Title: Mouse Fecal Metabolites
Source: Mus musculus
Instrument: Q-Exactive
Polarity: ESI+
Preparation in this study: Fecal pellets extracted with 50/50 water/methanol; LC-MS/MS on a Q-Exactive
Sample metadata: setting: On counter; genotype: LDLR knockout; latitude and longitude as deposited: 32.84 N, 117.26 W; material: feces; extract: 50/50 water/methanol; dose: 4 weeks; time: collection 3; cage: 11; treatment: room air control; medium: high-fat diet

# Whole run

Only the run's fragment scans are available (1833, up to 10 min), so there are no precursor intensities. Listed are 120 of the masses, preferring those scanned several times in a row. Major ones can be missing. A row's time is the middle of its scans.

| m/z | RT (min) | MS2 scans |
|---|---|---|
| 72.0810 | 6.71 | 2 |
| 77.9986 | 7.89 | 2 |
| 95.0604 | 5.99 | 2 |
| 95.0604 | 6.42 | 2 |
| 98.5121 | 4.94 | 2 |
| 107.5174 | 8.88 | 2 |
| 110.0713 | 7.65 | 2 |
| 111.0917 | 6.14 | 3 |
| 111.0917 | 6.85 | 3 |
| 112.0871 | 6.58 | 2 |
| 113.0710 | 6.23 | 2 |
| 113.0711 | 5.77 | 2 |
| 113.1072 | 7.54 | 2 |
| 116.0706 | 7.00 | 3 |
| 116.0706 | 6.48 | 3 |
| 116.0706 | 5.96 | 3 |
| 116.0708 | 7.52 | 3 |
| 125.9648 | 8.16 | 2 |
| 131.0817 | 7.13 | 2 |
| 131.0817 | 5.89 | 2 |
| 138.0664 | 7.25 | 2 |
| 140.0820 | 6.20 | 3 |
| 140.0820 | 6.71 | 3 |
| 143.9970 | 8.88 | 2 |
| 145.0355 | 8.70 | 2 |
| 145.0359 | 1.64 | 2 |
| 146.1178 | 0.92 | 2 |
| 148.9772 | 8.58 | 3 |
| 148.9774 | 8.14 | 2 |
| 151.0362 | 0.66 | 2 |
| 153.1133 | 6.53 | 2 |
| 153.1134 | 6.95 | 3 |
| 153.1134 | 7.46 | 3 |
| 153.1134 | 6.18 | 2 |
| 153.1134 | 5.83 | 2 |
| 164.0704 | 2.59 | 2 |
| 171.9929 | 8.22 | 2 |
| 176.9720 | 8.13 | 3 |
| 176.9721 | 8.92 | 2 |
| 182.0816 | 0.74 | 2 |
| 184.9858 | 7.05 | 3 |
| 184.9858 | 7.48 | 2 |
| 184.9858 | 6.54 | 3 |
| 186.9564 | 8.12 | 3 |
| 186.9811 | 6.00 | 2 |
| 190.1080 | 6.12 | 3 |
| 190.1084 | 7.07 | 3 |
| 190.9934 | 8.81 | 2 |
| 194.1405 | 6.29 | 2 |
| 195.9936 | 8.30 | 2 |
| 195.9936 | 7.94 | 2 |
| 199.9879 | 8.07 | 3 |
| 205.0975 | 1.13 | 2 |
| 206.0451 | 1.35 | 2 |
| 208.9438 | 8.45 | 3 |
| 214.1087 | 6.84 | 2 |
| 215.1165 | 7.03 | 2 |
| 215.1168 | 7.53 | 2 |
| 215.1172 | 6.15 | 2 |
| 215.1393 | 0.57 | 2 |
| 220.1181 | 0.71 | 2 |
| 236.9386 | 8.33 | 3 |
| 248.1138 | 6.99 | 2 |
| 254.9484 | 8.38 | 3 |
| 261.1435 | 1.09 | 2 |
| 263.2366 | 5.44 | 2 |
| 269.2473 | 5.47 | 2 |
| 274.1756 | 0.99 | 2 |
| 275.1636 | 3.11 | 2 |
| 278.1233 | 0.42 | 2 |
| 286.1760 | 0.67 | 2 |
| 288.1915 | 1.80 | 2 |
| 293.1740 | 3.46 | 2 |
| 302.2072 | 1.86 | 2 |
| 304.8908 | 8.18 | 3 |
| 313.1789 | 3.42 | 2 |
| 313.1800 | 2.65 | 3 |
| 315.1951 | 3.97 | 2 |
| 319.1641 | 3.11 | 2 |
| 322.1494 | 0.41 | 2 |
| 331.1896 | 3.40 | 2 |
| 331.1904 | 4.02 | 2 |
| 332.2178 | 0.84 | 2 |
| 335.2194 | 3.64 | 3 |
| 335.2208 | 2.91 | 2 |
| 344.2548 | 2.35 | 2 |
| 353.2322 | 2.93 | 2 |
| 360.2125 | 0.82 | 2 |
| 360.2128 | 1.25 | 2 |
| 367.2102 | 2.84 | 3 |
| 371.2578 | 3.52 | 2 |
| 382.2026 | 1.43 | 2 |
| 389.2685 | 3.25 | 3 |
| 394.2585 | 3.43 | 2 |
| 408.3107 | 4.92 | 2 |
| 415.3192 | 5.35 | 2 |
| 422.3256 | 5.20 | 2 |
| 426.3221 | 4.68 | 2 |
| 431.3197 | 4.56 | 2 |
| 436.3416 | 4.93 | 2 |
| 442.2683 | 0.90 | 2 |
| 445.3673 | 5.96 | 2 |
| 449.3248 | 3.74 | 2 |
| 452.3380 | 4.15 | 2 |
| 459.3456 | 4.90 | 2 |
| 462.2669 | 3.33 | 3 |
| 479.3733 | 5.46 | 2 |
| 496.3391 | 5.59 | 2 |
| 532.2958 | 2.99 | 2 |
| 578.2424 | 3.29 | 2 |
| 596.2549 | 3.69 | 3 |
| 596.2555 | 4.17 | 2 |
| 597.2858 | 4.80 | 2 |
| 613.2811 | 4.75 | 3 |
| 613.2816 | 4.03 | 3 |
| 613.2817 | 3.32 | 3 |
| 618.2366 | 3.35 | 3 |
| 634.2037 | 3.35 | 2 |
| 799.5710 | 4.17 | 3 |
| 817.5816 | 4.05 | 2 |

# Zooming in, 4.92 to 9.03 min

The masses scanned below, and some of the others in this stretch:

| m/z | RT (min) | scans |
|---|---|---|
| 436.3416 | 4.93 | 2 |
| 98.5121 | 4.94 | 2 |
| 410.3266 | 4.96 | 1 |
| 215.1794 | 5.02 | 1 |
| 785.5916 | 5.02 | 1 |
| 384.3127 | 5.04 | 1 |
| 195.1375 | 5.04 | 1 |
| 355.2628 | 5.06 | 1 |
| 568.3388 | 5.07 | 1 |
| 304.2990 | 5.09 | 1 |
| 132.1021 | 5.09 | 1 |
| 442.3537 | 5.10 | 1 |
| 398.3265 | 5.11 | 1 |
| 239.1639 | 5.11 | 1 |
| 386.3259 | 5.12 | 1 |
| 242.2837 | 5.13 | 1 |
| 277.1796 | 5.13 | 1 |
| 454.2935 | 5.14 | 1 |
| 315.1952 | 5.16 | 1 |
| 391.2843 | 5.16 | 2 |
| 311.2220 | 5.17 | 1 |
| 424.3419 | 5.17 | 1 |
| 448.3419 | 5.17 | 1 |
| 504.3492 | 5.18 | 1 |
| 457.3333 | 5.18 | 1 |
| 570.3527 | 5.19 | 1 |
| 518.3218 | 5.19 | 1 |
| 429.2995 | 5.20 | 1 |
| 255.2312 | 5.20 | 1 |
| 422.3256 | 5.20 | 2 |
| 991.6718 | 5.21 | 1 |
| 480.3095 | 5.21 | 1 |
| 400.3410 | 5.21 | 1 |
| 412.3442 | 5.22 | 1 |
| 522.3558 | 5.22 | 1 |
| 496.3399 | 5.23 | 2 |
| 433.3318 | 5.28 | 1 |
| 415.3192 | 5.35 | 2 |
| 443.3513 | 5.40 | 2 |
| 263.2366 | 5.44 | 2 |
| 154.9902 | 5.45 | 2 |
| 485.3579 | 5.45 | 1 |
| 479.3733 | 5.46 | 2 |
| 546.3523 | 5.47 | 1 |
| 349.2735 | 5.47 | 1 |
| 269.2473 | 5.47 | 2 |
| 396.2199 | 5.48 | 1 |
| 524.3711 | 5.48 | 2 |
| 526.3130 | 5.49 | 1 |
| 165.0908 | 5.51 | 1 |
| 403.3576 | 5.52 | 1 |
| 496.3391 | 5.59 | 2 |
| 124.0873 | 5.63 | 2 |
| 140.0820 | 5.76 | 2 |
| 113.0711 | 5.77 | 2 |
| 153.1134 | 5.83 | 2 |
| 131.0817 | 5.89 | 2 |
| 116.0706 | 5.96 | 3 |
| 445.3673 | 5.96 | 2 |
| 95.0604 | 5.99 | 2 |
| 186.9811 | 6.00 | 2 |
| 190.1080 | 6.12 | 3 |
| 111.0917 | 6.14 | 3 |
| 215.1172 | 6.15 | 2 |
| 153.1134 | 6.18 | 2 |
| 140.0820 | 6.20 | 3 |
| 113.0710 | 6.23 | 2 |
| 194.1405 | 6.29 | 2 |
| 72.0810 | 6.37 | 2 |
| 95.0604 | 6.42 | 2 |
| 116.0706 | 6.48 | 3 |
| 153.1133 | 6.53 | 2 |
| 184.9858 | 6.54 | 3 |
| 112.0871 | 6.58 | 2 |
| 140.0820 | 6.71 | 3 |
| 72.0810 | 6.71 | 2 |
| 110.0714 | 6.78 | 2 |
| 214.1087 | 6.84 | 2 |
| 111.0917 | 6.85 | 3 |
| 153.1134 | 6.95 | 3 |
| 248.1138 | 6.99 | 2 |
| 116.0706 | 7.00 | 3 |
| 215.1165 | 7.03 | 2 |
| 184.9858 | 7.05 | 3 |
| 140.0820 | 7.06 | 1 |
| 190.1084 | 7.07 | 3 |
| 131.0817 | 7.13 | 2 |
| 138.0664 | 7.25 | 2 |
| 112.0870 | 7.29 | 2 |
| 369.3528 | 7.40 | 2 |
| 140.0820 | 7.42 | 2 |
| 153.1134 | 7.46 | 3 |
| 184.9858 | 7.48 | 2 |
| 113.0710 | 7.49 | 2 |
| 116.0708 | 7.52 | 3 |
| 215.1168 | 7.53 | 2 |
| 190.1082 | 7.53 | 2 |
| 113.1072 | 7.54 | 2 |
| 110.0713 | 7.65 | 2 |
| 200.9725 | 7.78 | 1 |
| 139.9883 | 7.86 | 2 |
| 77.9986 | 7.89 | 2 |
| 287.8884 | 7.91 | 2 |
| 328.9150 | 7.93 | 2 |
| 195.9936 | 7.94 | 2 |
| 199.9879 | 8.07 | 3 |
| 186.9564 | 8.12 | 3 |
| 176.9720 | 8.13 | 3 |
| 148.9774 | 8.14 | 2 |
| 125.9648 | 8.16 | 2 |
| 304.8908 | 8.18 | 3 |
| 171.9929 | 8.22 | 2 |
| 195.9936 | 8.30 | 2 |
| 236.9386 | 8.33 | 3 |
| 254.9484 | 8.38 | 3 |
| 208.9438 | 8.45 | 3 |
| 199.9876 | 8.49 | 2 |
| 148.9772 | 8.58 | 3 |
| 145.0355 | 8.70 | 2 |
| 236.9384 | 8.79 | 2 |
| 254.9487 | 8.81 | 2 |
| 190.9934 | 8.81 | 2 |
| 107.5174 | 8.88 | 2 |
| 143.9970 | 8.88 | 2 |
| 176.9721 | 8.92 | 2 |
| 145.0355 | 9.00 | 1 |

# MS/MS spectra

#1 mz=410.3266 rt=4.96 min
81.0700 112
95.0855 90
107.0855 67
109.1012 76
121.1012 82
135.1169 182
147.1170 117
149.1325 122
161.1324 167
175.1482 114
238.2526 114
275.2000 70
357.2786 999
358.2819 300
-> Likely Deoxycholic acid, CC(CCC(=O)O)C1CCC2C3CCC4CC(O)CCC4(C)C3CC(O)C12C or a close isomer (C24H40O4, [M+NH4]+). Confidence 0.84.
Peak assignments:
81.0700 = C6H9+
95.0855 = C7H11+
107.0855 = C8H11+
109.1012 = C8H13+
135.1169 = C10H15+
147.1170 = C11H15+
149.1325 = C11H17+
161.1324 = C12H17+
175.1482 = C13H19+
238.2526 = C16H32N+
357.2786 = C24H37O2+
Structure candidates for C24H40O4 [M+NH4]+, most likely first:
Deoxycholic acid, CC(CCC(=O)O)C1CCC2C3CCC4CC(O)CCC4(C)C3CC(O)C12C, p=41%
Hyodeoxycholic acid, CC(CCC(=O)O)C1CCC2C3CC(O)C4CC(O)CCC4(C)C3CCC12C, p=8%
ChenoDeoxyCholic acid, CC(CCC(=O)O)C1CCC2C3C(O)CC4CC(O)CCC4(C)C3CCC12C, p=8%
CC(CCC(=O)O)C1CCC2C3CCC4CC(O)CCC4(C)C3C(O)CC12C, p=4%
11beta,12beta-Dihydroxy-5beta-cholan-24-oic Acid, CC(CCC(=O)O)C1CCC2C3CCC4CCCCC4(C)C3C(O)C(O)C12C, p=4%
other, p=35%

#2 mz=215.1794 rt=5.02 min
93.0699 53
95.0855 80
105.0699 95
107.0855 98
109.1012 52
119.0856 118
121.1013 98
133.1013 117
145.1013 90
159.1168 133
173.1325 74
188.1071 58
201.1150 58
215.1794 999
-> Ion formula C16H23+; adduct and structure open. Possibly formed in the source. Confidence 1.00.
Peak assignments:
93.0699 = C7H9+
95.0855 = C7H11+
105.0699 = C8H9+
107.0855 = C8H11+
109.1012 = C8H13+
119.0856 = C9H11+
133.1013 = C10H13+
145.1013 = C11H13+
159.1168 = C12H15+
173.1325 = C13H17+
215.1794 = C16H23+ precursor

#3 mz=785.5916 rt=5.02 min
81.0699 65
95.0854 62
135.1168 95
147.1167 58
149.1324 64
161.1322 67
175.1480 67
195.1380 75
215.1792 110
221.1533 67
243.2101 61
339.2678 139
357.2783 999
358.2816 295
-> Appears at about the same time as scan 1, and together they fit one molecule, C24H40O4, as [M+NH4]+ there and [2M+H]+ here. So this ion is probably C48H81O8+.
Peak assignments:
81.0699 = C6H9+
95.0854 = C7H11+
135.1168 = C10H15+
147.1167 = C11H15+
149.1324 = C11H17+
161.1322 = C12H17+
175.1480 = C13H19+
195.1380 = C12H19O2+
215.1792 = C16H23+
221.1533 = C14H21O2+
243.2101 = C18H27+
339.2678 = C24H35O+
357.2783 = C24H37O2+
Structure candidates for C24H40O4 [2M+H]+, most likely first:
Deoxycholic acid, CC(CCC(=O)O)C1CCC2C3CCC4CC(O)CCC4(C)C3CC(O)C12C, p=24%
ChenoDeoxyCholic acid, CC(CCC(=O)O)C1CCC2C3C(O)CC4CC(O)CCC4(C)C3CCC12C, p=16%
Hyodeoxycholic acid, CC(CCC(=O)O)C1CCC2C3CC(O)C4CC(O)CCC4(C)C3CCC12C, p=12%
CC(CCC(=O)O)C1CCC2C3CCC4CC(O)CCC4(C)C3C(O)CC12C, p=8%
1beta,3alpha-Dihydroxy-5beta-cholan-24-oic Acid, CC(CCC(=O)O)C1CCC2C3CCC4CC(O)CC(O)C4(C)C3CCC12C, p=7%
other, p=33%

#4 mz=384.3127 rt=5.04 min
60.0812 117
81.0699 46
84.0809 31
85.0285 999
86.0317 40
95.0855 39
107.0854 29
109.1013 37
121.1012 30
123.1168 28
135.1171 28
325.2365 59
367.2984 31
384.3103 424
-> acylcarnitine; CAR 15:1; C22H41NO4; [M+H]+.
Peak assignments:
60.0812 = C3H10N+
81.0699 = C6H9+
85.0285 = C4H5O2+
325.2365 = C19H33O4+
384.3103 = C22H42NO4+ precursor

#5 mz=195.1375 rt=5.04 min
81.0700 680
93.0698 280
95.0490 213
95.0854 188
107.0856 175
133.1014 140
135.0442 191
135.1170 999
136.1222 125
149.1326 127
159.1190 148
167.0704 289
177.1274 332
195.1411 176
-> Ion formula C12H19O2+; adduct and structure open. Confidence 1.00. Likely class: Lactones.
Peak assignments:
81.0700 = C6H9+
93.0698 = C7H9+
95.0490 = C6H7O+
95.0854 = C7H11+
107.0856 = C8H11+
133.1014 = C10H13+
135.1170 = C10H15+
149.1326 = C11H17+
177.1274 = C12H17O+

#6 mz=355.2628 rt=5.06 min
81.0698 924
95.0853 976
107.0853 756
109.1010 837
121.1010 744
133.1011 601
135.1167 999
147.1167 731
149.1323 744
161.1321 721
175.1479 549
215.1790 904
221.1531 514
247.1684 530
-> Ion formula C24H35O2+; adduct and structure open. Confidence 1.00. Likely class: Steroids and steroid derivatives.
Peak assignments:
81.0698 = C6H9+
95.0853 = C7H11+
107.0853 = C8H11+
109.1010 = C8H13+
133.1011 = C10H13+
135.1167 = C10H15+
147.1167 = C11H15+
149.1323 = C11H17+
161.1321 = C12H17+
175.1479 = C13H19+
215.1790 = C16H23+
221.1531 = C14H21O2+
247.1684 = C16H23O2+

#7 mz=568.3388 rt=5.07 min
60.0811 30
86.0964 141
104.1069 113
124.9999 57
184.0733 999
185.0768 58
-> LPC 22:6, C30H50NO7P, [M+H]+; lysophosphatidylcholine by its class-specific fragments.
Peak assignments:
86.0964 = C5H12N+
104.1069 = C5H14NO+
124.9999 = C2H6O4P+
184.0733 = C5H15NO4P+

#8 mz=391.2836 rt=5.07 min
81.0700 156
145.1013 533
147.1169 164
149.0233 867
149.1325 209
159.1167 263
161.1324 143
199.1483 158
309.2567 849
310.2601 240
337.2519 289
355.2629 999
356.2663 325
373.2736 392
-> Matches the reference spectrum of 12-Ketolithocholic acid. Formula C24H38O4, ion [M+H]+, structure CC(CCC(=O)O)C1CCC2C3CCC4CC(O)CCC4(C)C3CC(=O)C12C. Compound class: Lipids and lipid-like molecules / Steroids and steroid derivatives.
Peak assignments:
81.0700 = C6H9+
145.1013 = C11H13+
147.1169 = C11H15+
149.1325 = C11H17+
159.1167 = C12H15+
161.1324 = C12H17+
199.1483 = C15H19+
309.2567 = C23H33+
337.2519 = C24H33O+
355.2629 = C24H35O2+
373.2736 = C24H37O3+

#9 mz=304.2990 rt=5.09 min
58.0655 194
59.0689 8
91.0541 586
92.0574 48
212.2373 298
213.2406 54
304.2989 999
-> [M]+ of C21H38N: Benzododecinium, CCCCCCCCCCCC[N+](C)(C)Cc1ccccc1, or an isomer much like it. Confidence 0.96. Likely class: Benzene and substituted derivatives.
Peak assignments:
58.0655 = C3H8N+
91.0541 = C7H7+
212.2373 = C14H30N+
304.2989 = C21H38N+ precursor

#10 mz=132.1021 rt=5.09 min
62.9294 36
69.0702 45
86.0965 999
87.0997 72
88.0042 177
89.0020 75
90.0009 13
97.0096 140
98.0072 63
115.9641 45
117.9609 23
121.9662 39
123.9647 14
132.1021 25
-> C6H14NO2+; most likely C6H13NO2 as [M+H]+. No structure assigned. Confidence 0.99. Likely class: Carboxylic acids and derivatives.
Peak assignments:
69.0702 = C5H9+
86.0965 = C5H12N+
132.1021 = C6H14NO2+ precursor
Structure candidates for C6H13NO2 [M+H]+, most likely first:
Leucine, CC(C)CC(N)C(=O)O, p=13%
Isoleucine, CCC(C)C(N)C(=O)O, p=6%
Norleucine, CCCCC(N)C(=O)O, p=4%
other, p=77%

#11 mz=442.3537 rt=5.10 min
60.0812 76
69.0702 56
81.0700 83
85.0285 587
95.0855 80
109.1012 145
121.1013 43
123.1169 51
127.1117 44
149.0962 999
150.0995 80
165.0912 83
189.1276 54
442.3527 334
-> Fragments are those of a acylcarnitine. Mass fits CAR 18:1;O, C25H47NO5, as [M+H]+. The places of the oxygens and of any double bond are not determined.
Peak assignments:
60.0812 = C3H10N+
69.0702 = C5H9+
81.0700 = C6H9+
85.0285 = C4H5O2+
95.0855 = C7H11+
109.1012 = C8H13+
123.1169 = C9H15+
127.1117 = C8H15O+
149.0962 = C10H13O+
165.0912 = C10H13O2+
189.1276 = C13H17O+
442.3527 = C25H48NO5+ precursor

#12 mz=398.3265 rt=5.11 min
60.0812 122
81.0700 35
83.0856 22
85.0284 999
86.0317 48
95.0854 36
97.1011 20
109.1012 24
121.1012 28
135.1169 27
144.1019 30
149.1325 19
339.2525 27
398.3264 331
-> acylcarnitine; CAR 16:1; C23H43NO4; [M+H]+. Double-bond position and branching are not determined.
Peak assignments:
60.0812 = C3H10N+
85.0284 = C4H5O2+
398.3264 = C23H44NO4+ precursor

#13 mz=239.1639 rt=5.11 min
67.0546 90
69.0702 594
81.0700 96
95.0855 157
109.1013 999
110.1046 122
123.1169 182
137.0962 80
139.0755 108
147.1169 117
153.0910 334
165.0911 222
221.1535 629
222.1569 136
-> Ion formula C14H23O3+; adduct and structure open. Confidence 1.00.
Peak assignments:
67.0546 = C5H7+
69.0702 = C5H9+
81.0700 = C6H9+
95.0855 = C7H11+
109.1013 = C8H13+
123.1169 = C9H15+
137.0962 = C9H13O+
139.0755 = C8H11O2+
147.1169 = C11H15+
153.0910 = C9H13O2+
165.0911 = C10H13O2+
221.1535 = C14H21O2+

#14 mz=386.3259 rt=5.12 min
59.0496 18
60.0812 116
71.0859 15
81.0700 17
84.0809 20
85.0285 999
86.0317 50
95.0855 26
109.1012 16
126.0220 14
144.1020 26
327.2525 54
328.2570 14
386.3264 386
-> Lipid: CAR 15:0 (C22H43NO4, [M+H]+).
Peak assignments:
60.0812 = C3H10N+
85.0285 = C4H5O2+
327.2525 = C19H35O4+
386.3264 = C22H44NO4+ precursor

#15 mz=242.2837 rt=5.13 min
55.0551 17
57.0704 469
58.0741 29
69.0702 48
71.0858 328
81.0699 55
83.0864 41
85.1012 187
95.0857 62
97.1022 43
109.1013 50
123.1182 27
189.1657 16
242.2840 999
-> Ion formula C16H36N+; adduct and structure open. Confidence 1.00. Likely class: Organonitrogen compounds.
Peak assignments:
57.0704 = C4H9+
69.0702 = C5H9+
71.0858 = C5H11+
83.0864 = C6H11+
85.1012 = C6H13+
97.1022 = C7H13+
242.2840 = C16H36N+ precursor

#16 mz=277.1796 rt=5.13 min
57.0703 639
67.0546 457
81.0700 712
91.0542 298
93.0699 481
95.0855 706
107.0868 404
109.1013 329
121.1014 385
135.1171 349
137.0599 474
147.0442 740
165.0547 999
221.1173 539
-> C17H25O3+; most likely C17H24O3 as [M+H]+. No structure assigned. Confidence 0.82.
Peak assignments:
57.0703 = C4H9+
67.0546 = C5H7+
81.0700 = C6H9+
91.0542 = C7H7+
93.0699 = C7H9+
95.0855 = C7H11+
107.0868 = C8H11+
109.1013 = C8H13+
135.1171 = C10H15+
137.0599 = C8H9O2+
147.0442 = C9H7O2+
165.0547 = C9H9O3+
221.1173 = C13H17O3+
Structure candidates for C17H24O3 [M+H]+, most likely first:
3,5-Di-tert-butyl-4-hydroxycinnamic acid, (E)-, CC(C)(C)c1cc(C=CC(=O)O)cc(C(C)(C)C)c1O, p=45%
1-(3,5-ditert-butyl-4-hydroxyphenyl)propane-1,2-dione, CC(=O)C(=O)c1cc(C(C)(C)C)c(O)c(C(C)(C)C)c1, p=6%
5,7-ditert-butyl-3-hydroxy-3-methyl-1-benzofuran-2-one, CC(C)(C)c1cc(C(C)(C)C)c2c(c1)C(C)(O)C(=O)O2, p=5%
other, p=44%

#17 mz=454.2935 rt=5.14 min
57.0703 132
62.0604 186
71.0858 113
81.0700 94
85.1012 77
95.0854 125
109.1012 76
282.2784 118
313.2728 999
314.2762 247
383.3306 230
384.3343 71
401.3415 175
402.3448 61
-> Lipid: LPE 16:0 (C21H44NO7P, [M+H]+). Branching and the place of the chain on the backbone are not determined.
Peak assignments:
57.0703 = C4H9+
62.0604 = C2H8NO+
71.0858 = C5H11+
81.0700 = C6H9+
85.1012 = C6H13+
95.0854 = C7H11+
109.1012 = C8H13+
282.2784 = C18H36NO+
313.2728 = C19H37O3+

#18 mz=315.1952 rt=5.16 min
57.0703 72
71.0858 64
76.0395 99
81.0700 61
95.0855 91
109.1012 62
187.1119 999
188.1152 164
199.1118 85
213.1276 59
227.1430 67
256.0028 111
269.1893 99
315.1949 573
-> Tentative: 1,4a-dimethyl-9-oxo-7-propan-2-yl-3,4,10,10a-tetrahydro-2H-phenanthrene-1-carboxylic acid (C20H26O3, [M+H]+), CC(C)c1ccc2c(c1)C(=O)CC1C(C)(C(=O)O)CCCC21C, or a close isomer.
Peak assignments:
187.1119 = C13H15O+
199.1118 = C14H15O+
213.1276 = C15H17O+
227.1430 = C16H19O+
269.1893 = C19H25O+
315.1949 = C20H27O3+ precursor

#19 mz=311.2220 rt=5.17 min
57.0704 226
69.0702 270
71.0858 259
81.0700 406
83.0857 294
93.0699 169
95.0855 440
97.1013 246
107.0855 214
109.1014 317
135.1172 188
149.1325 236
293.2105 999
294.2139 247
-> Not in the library, but it fragments like FA 18:2;O offset by +13.9793 = +O -H2. Ion C18H31O4+, neutral C18H30O4. Treat the relationship as a lead only.
Peak assignments:
57.0704 = C4H9+
69.0702 = C5H9+
71.0858 = C5H11+
81.0700 = C6H9+
83.0857 = C6H11+
93.0699 = C7H9+
95.0855 = C7H11+
97.1013 = C7H13+
107.0855 = C8H11+
109.1014 = C8H13+
135.1172 = C10H15+
149.1325 = C11H17+
293.2105 = C18H29O3+

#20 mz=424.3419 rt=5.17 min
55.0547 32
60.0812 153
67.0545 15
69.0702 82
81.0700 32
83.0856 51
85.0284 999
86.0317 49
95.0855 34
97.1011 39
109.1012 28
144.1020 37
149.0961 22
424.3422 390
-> Ion formula C25H46NO4+; adduct and structure open. Confidence 1.00.
Peak assignments:
60.0812 = C3H10N+
69.0702 = C5H9+
83.0856 = C6H11+
85.0284 = C4H5O2+
424.3422 = C25H46NO4+ precursor

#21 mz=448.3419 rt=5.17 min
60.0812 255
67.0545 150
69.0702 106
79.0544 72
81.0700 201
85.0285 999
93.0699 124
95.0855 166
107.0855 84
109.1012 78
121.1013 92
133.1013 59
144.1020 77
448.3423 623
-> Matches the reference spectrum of CAR 20:4: C27H45NO4, ion [M+H]+. The chain is known only by its carbons and double bonds.
Peak assignments:
60.0812 = C3H10N+
67.0545 = C5H7+
69.0702 = C5H9+
79.0544 = C6H7+
81.0700 = C6H9+
85.0285 = C4H5O2+
93.0699 = C7H9+
95.0855 = C7H11+
107.0855 = C8H11+
109.1012 = C8H13+
133.1013 = C10H13+
144.1020 = C7H14NO2+
448.3423 = C27H46NO4+ precursor

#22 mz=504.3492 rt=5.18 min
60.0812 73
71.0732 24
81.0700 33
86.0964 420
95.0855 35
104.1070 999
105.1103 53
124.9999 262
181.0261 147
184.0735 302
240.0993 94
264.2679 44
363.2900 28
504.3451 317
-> C26H51NO6P+; most likely C26H50NO6P as [M+H]+. No structure assigned. Confidence 0.93. Likely class: Glycerophospholipids.
Peak assignments:
60.0812 = C3H10N+
86.0964 = C5H12N+
104.1070 = C5H14NO+
124.9999 = C2H6O4P+
181.0261 = C5H10O5P+
184.0735 = C5H15NO4P+
240.0993 = C8H19NO5P+
264.2679 = C18H34N+
504.3451 = C26H51NO6P+ precursor

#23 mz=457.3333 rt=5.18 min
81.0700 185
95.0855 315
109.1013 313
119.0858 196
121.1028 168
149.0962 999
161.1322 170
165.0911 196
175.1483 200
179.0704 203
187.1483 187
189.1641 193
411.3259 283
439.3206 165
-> C29H45O4+; most likely C29H44O4 as [M+H]+. No structure assigned. Confidence 0.85.
Peak assignments:
81.0700 = C6H9+
95.0855 = C7H11+
109.1013 = C8H13+
119.0858 = C9H11+
149.0962 = C10H13O+
161.1322 = C12H17+
165.0911 = C10H13O2+
175.1483 = C13H19+
179.0704 = C10H11O3+
187.1483 = C14H19+
189.1641 = C14H21+
411.3259 = C28H43O2+
439.3206 = C29H43O3+
Structure candidates for C29H44O4 [M+H]+, most likely first:
30-Norhederagenin, C=C1CCC2(C(=O)O)CCC3(C)C(=CCC4C5(C)CCC(O)C(C)(CO)C5CCC43C)C2C1, p=11%
CC(C)=CCCC1=C2C(CC3(C)C2CC(O)C2C4(C)CCC(O)C(C)C4CCC23C)OC1=O, p=4%
other, p=85%

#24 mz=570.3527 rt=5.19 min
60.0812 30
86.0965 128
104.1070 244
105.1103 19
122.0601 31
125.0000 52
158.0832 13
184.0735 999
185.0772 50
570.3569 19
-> lysophosphatidylcholine; LPC 22:5; C30H52NO7P; [M+H]+. The chain is known only by its carbons and double bonds.
Peak assignments:
86.0965 = C5H12N+
104.1070 = C5H14NO+
125.0000 = C2H6O4P+
184.0735 = C5H15NO4P+
570.3569 = C30H53NO7P+ precursor

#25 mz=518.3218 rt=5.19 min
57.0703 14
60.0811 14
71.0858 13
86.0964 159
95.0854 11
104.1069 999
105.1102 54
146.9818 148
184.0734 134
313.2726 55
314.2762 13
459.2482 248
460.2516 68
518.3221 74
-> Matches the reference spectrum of LPC 16:0: C24H50NO7P, ion [M+Na]+.
Peak assignments:
57.0703 = C4H9+
60.0811 = C3H10N+
71.0858 = C5H11+
86.0964 = C5H12N+
95.0854 = C7H11+
104.1069 = C5H14NO+
146.9818 = C2H5NaO4P+
313.2726 = C19H37O3+
459.2482 = C21H41NaO7P+
518.3221 = C24H50NNaO7P+ precursor

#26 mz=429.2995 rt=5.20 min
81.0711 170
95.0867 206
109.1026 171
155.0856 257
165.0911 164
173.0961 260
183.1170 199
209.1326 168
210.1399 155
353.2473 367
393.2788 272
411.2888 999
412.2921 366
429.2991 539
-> Ion formula C27H41O4+; adduct and structure open. Confidence 0.98.
Peak assignments:
81.0711 = C6H9+
95.0867 = C7H11+
155.0856 = C12H11+
165.0911 = C10H13O2+
173.0961 = C12H13O+
183.1170 = C14H15+
209.1326 = C16H17+
353.2473 = C24H33O2+
393.2788 = C27H37O2+
411.2888 = C27H39O3+
429.2991 = C27H41O4+ precursor

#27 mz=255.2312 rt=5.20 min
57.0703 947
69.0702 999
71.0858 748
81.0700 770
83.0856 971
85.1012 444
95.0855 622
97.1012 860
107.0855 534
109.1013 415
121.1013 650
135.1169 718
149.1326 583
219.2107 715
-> Ion formula C16H31O2+; adduct and structure open. Confidence 1.00.
Peak assignments:
57.0703 = C4H9+
69.0702 = C5H9+
71.0858 = C5H11+
81.0700 = C6H9+
83.0856 = C6H11+
85.1012 = C6H13+
95.0855 = C7H11+
97.1012 = C7H13+
107.0855 = C8H11+
109.1013 = C8H13+
135.1169 = C10H15+
219.2107 = C16H27+

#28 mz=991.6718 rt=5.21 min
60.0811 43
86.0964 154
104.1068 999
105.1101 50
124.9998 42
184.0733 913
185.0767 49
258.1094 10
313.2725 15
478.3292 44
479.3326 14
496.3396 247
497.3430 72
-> Appears at about the same time as scan 25, and together they fit one molecule, C24H50NO7P, as [M+Na]+ there and [2M+H]+ here. So this ion is probably C48H101N2O14P2+.
Peak assignments:
60.0811 = C3H10N+
86.0964 = C5H12N+
104.1068 = C5H14NO+
124.9998 = C2H6O4P+
184.0733 = C5H15NO4P+

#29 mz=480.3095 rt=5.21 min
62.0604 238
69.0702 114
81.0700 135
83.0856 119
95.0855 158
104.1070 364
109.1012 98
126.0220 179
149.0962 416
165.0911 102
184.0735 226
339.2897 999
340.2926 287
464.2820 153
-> Ion formula C23H47NO7P+; adduct and structure open. Confidence 0.99.
Peak assignments:
62.0604 = C2H8NO+
69.0702 = C5H9+
81.0700 = C6H9+
83.0856 = C6H11+
95.0855 = C7H11+
104.1070 = C5H14NO+
109.1012 = C8H13+
149.0962 = C10H13O+
165.0911 = C10H13O2+
184.0735 = C5H15NO4P+
339.2897 = C21H39O3+

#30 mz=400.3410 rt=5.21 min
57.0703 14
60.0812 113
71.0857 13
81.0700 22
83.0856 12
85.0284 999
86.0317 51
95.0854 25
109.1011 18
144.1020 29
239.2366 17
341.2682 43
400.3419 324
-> Ion formula C23H46NO4+; adduct and structure open. Confidence 1.00. Likely class: Fatty Acyls.
Peak assignments:
60.0812 = C3H10N+
85.0284 = C4H5O2+
341.2682 = C20H37O4+
400.3419 = C23H46NO4+ precursor

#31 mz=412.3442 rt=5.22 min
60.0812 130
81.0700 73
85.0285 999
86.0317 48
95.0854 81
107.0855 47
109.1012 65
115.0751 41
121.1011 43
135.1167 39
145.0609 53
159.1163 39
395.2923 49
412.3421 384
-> [M+H]+ of CAR 17:1, C24H45NO4 (rule-based lipid annotation).
Peak assignments:
60.0812 = C3H10N+
81.0700 = C6H9+
85.0285 = C4H5O2+
95.0854 = C7H11+
107.0855 = C8H11+
109.1012 = C8H13+
115.0751 = C6H11O2+
412.3421 = C24H46NO4+ precursor

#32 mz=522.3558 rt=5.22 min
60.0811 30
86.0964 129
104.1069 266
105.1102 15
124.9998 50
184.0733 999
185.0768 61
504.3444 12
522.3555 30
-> Fragments are those of a lysophosphatidylcholine. Mass fits LPC 18:1, C26H52NO7P, as [M+H]+. Double-bond position and branching are not determined.
Peak assignments:
86.0964 = C5H12N+
104.1069 = C5H14NO+
124.9998 = C2H6O4P+
184.0733 = C5H15NO4P+
522.3555 = C26H53NO7P+ precursor

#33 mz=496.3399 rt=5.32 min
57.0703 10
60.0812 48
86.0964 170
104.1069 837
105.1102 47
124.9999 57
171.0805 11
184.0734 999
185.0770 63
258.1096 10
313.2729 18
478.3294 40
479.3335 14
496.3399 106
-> Elutes with scan 25, and the two masses fit one molecule, C24H50NO7P, as [M+Na]+ there and [M+H]+ here. Fragments are those of a lysophosphatidylcholine. Mass fits LPC 16:0, C24H50NO7P, as [M+H]+.
Peak assignments:
60.0812 = C3H10N+
86.0964 = C5H12N+
104.1069 = C5H14NO+
124.9999 = C2H6O4P+
184.0734 = C5H15NO4P+
496.3399 = C24H51NO7P+ precursor

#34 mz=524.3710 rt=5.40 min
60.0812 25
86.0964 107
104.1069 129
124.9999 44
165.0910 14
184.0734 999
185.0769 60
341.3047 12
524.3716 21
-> Lipid: LPC 18:0 (C26H54NO7P, [M+H]+). The spectrum gives chain length, not branching or attachment site.
Peak assignments:
86.0964 = C5H12N+
104.1069 = C5H14NO+
124.9999 = C2H6O4P+
184.0734 = C5H15NO4P+
524.3716 = C26H55NO7P+ precursor

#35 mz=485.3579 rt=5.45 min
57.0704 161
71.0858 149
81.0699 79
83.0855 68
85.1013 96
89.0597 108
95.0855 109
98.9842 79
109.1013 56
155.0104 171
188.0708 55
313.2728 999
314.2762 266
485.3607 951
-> Fragments with one fitting formula: 109.1013 C8H13+, 95.0855 C7H11+, 89.0597 C4H9O2+, 85.1013 C6H13+, 83.0855 C6H11+, 81.0699 C6H9+, 71.0858 C5H11+, 57.0704 C4H9+.

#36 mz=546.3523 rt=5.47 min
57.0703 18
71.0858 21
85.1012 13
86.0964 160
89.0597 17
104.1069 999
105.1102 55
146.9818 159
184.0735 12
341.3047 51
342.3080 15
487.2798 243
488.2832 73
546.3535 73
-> Comes out with scan 34, and the two masses fit one molecule, C26H54NO7P, as [M+H]+ there and [M+Na]+ here. That would make the ion C26H54NNaO7P+.
Peak assignments:
86.0964 = C5H12N+
104.1069 = C5H14NO+
146.9818 = C2H5NaO4P+
341.3047 = C21H41O3+
487.2798 = C23H45NaO7P+
546.3535 = C26H54NNaO7P+ precursor

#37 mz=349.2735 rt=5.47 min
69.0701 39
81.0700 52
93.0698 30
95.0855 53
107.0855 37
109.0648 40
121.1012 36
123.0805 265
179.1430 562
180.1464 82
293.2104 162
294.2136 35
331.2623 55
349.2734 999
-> Tentatively 12,15-Epoxy-13,14-dimethyleicosa-10,12,14-trienoic acid, CCCCCc1oc(C=CCCCCCCCCC(=O)O)c(C)c1C or a related isomer (C22H36O3, [M+H]+). Confidence 0.53.
Peak assignments:
69.0701 = C5H9+
81.0700 = C6H9+
93.0698 = C7H9+
95.0855 = C7H11+
107.0855 = C8H11+
109.0648 = C7H9O+
123.0805 = C8H11O+
179.1430 = C12H19O+
293.2104 = C18H29O3+
331.2623 = C22H35O2+
349.2734 = C22H37O3+ precursor

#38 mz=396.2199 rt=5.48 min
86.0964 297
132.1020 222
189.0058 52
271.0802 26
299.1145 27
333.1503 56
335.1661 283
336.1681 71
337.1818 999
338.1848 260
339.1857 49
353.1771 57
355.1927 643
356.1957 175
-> Formula candidates: C21H34NO4S+ 0.57. If right, neutral C21H33NO4S, [M+H]+. Assuming C21H34NO4S+: assigned product ions: 355.1927 C19H31O4S+, 353.1771 C19H29O4S+, 337.1818 C19H29O3S+, 335.1661 C19H27O3S+, 333.1503 C19H25O3S+, 132.1020 C6H14NO2+, 86.0964 C5H12N+.

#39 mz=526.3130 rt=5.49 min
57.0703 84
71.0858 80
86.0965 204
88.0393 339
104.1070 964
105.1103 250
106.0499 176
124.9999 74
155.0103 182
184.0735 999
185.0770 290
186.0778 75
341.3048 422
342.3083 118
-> Tentatively the lipid LPS 18:0 (C24H48NO9P, [M+H]+). Confidence 0.54.
Peak assignments:
57.0703 = C4H9+
71.0858 = C5H11+
86.0965 = C5H12N+
88.0393 = C3H6NO2+
104.1070 = C5H14NO+
106.0499 = C3H8NO3+
124.9999 = C2H6O4P+
155.0103 = C3H8O5P+
184.0735 = C5H15NO4P+
341.3048 = C21H41O3+

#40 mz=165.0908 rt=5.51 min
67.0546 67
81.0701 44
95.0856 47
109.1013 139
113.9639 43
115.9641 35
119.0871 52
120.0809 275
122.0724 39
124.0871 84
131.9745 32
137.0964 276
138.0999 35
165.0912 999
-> Neutral losses: CO to 137.0964. Fragments with one fitting formula: 120.0809 C8H10N+, 109.1013 C8H13+, 95.0856 C7H11+, 81.0701 C6H9+, 67.0546 C5H7+.

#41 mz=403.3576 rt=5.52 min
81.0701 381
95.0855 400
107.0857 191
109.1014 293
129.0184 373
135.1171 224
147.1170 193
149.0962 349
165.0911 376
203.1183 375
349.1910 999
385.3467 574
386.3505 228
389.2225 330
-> Neutral losses: H2O to 385.3467. Fragments with one fitting formula: 147.1170 C11H15+, 135.1171 C10H15+, 109.1014 C8H13+, 107.0857 C8H11+, 95.0855 C7H11+, 81.0701 C6H9+.

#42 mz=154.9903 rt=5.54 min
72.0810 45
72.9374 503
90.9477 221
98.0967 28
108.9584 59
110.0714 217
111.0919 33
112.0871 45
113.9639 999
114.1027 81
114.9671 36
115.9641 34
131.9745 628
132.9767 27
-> Likely inorganic or metal-containing ion. Confidence 0.80.

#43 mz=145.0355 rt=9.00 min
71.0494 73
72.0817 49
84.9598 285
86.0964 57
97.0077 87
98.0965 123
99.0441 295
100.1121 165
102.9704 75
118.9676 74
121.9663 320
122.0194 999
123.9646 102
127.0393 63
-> Unassigned.

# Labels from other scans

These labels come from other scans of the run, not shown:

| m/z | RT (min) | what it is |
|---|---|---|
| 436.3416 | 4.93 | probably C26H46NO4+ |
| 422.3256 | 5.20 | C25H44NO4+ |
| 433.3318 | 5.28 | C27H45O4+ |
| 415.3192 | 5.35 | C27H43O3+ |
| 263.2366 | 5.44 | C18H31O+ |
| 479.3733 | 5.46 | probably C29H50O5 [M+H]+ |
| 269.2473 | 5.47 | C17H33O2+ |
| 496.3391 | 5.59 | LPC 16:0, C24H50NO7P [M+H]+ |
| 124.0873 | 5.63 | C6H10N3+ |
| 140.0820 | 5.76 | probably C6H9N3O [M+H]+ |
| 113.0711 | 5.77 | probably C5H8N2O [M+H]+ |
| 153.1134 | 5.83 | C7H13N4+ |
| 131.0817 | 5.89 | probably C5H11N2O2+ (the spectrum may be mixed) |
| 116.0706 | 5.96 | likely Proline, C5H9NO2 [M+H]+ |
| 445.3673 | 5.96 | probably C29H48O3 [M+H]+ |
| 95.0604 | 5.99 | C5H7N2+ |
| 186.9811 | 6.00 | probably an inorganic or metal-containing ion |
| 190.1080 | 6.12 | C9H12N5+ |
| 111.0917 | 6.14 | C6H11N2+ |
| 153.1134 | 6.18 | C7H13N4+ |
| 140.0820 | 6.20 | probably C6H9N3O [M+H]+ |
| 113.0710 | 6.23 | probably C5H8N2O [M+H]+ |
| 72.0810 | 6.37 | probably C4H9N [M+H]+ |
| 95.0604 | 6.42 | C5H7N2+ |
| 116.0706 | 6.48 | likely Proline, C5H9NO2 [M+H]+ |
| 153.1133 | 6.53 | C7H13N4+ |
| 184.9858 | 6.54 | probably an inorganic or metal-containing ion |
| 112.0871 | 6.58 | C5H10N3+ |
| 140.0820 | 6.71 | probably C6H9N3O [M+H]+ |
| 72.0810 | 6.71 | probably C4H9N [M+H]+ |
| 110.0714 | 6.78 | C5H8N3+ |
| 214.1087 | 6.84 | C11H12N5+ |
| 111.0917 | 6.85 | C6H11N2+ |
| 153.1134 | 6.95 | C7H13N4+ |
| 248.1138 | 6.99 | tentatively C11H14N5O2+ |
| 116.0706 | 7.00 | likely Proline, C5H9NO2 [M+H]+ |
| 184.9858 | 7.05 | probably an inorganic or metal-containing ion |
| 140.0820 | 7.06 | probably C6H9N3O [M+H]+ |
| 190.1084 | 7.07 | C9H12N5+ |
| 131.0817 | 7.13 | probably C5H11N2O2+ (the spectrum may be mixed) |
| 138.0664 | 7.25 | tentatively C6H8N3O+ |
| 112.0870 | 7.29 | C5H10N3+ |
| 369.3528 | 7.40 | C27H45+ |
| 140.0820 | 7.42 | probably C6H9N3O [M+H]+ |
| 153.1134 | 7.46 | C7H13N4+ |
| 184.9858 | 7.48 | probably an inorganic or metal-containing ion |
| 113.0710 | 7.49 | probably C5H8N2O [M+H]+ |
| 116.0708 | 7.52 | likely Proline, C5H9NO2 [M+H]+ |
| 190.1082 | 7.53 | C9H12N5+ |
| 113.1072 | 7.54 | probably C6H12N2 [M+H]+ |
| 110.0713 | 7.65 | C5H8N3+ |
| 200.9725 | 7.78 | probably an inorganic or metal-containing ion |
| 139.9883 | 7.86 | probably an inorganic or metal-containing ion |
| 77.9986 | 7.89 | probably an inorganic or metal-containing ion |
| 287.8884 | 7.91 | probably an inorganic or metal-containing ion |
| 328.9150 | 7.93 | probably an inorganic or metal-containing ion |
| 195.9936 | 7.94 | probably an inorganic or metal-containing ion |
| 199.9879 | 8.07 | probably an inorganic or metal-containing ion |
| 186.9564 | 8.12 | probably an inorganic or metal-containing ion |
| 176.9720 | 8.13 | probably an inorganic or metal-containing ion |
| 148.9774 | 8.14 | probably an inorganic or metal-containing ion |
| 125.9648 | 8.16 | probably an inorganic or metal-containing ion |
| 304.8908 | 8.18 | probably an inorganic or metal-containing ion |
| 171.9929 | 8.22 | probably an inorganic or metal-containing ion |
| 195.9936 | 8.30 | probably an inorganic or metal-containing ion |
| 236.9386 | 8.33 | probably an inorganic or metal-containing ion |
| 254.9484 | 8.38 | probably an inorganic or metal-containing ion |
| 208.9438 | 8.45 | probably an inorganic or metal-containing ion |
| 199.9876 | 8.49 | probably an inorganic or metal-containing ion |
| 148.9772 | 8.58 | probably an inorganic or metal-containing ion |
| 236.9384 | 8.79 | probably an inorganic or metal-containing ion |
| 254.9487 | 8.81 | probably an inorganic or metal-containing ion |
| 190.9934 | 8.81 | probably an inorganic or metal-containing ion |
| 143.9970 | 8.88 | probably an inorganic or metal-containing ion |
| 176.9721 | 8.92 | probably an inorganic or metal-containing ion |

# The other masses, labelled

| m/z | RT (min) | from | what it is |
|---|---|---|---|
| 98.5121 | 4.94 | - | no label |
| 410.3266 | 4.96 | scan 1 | likely Deoxycholic acid or an isomer, C24H40O4 [M+NH4]+ |
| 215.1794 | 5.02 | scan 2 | C16H23+ |
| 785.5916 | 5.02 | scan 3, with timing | probably [2M+H]+ of the molecule that gives 410.3266 (likely Deoxycholic acid or an isomer) |
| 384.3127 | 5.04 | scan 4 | CAR 15:1, C22H41NO4 [M+H]+ |
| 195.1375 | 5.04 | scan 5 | C12H19O2+ |
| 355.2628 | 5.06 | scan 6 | C24H35O2+ |
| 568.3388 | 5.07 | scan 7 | LPC 22:6, C30H50NO7P [M+H]+ |
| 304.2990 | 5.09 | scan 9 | Benzododecinium or an isomer, C21H38N [M]+, usually a lab contaminant |
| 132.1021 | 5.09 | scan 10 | probably C6H13NO2 [M+H]+ |
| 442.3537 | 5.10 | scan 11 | CAR 18:1;O, C25H47NO5 [M+H]+ |
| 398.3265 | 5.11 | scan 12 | CAR 16:1, C23H43NO4 [M+H]+ |
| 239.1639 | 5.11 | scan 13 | C14H23O3+ |
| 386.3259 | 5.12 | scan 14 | CAR 15:0, C22H43NO4 [M+H]+ |
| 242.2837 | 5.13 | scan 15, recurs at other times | C16H36N+ (perhaps background, or a peak's tail) |
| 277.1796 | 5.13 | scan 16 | probably C17H24O3 [M+H]+ |
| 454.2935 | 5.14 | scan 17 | LPE 16:0, C21H44NO7P [M+H]+ |
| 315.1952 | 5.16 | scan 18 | tentatively 1,4a-dimethyl-9-oxo-7-propan-2-yl-3,4,10,10a-tetrahydro-2H-phenanthrene-1-carboxylic acid or an isomer, C20H26O3 [M+H]+ |
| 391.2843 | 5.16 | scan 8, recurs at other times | putatively 12-Ketolithocholic acid, C24H38O4 [M+H]+ (perhaps background, or a peak's tail) |
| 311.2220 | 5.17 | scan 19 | C18H31O4+ |
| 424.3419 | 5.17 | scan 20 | C25H46NO4+ |
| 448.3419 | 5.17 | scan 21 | putatively CAR 20:4, C27H45NO4 [M+H]+ |
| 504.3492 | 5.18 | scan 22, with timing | probably [M+H-H2O]+ of the molecule that gives 522.3558 (LPC 18:1) |
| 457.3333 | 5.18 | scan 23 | probably C29H44O4 [M+H]+ |
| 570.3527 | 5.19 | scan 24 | LPC 22:5, C30H52NO7P [M+H]+ |
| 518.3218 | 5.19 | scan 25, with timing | probably [M+Na]+ of the molecule that gives 496.3399 (LPC 16:0) |
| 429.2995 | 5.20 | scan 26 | C27H41O4+ |
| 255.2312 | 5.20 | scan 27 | C16H31O2+ |
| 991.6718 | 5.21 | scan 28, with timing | probably [2M+H]+ of the molecule that gives 496.3399 (LPC 16:0) |
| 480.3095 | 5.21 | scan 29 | C23H47NO7P+ |
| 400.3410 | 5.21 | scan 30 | C23H46NO4+ |
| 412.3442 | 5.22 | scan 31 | CAR 17:1, C24H45NO4 [M+H]+ |
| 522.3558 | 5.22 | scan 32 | LPC 18:1, C26H52NO7P [M+H]+ |
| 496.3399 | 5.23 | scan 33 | LPC 16:0, C24H50NO7P [M+H]+ |
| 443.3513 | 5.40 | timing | probably [M+H-2H2O]+ of the molecule that gives 479.3733 (C29H50O5) |
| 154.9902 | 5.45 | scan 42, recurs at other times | probably an inorganic or metal-containing ion (perhaps background, or a peak's tail) |
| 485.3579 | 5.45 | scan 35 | no label |
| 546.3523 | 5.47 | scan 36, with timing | probably [M+Na]+ of the molecule that gives 524.3711 (LPC 18:0) |
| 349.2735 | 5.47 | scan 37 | tentatively 12,15-Epoxy-13,14-dimethyleicosa-10,12,14-trienoic acid or an isomer, C22H36O3 [M+H]+ |
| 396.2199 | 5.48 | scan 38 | no label |
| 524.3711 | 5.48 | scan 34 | LPC 18:0, C26H54NO7P [M+H]+ |
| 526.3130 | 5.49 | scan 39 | tentatively LPS 18:0, C24H48NO9P [M+H]+ |
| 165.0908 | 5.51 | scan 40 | no label |
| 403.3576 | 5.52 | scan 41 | no label |
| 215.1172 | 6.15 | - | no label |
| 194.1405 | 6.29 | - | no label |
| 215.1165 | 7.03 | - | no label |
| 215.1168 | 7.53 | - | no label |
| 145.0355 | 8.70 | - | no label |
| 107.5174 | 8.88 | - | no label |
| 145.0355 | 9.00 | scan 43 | no label |

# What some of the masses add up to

- At 4.96 min, 2 masses probably come from one molecule, likely Deoxycholic acid or an isomer (C24H40O4): 410.3266 [M+NH4]+ and 785.5916 [2M+H]+.
- At 5.22 min, 2 masses probably come from one molecule, LPC 18:1 (C26H52NO7P): 522.3558 [M+H]+ and 504.3492 [M+H-H2O]+.
- At 5.23 min, 3 masses probably come from one molecule, LPC 16:0 (C24H50NO7P): 496.3399 [M+H]+, 518.3218 [M+Na]+ and 991.6718 [2M+H]+.
- At 5.46 min, 2 masses probably come from one molecule, C29H50O5: 479.3733 [M+H]+ and 443.3513 [M+H-2H2O]+.
- At 5.48 min, 2 masses probably come from one molecule, LPC 18:0 (C26H54NO7P): 524.3711 [M+H]+ and 546.3523 [M+Na]+.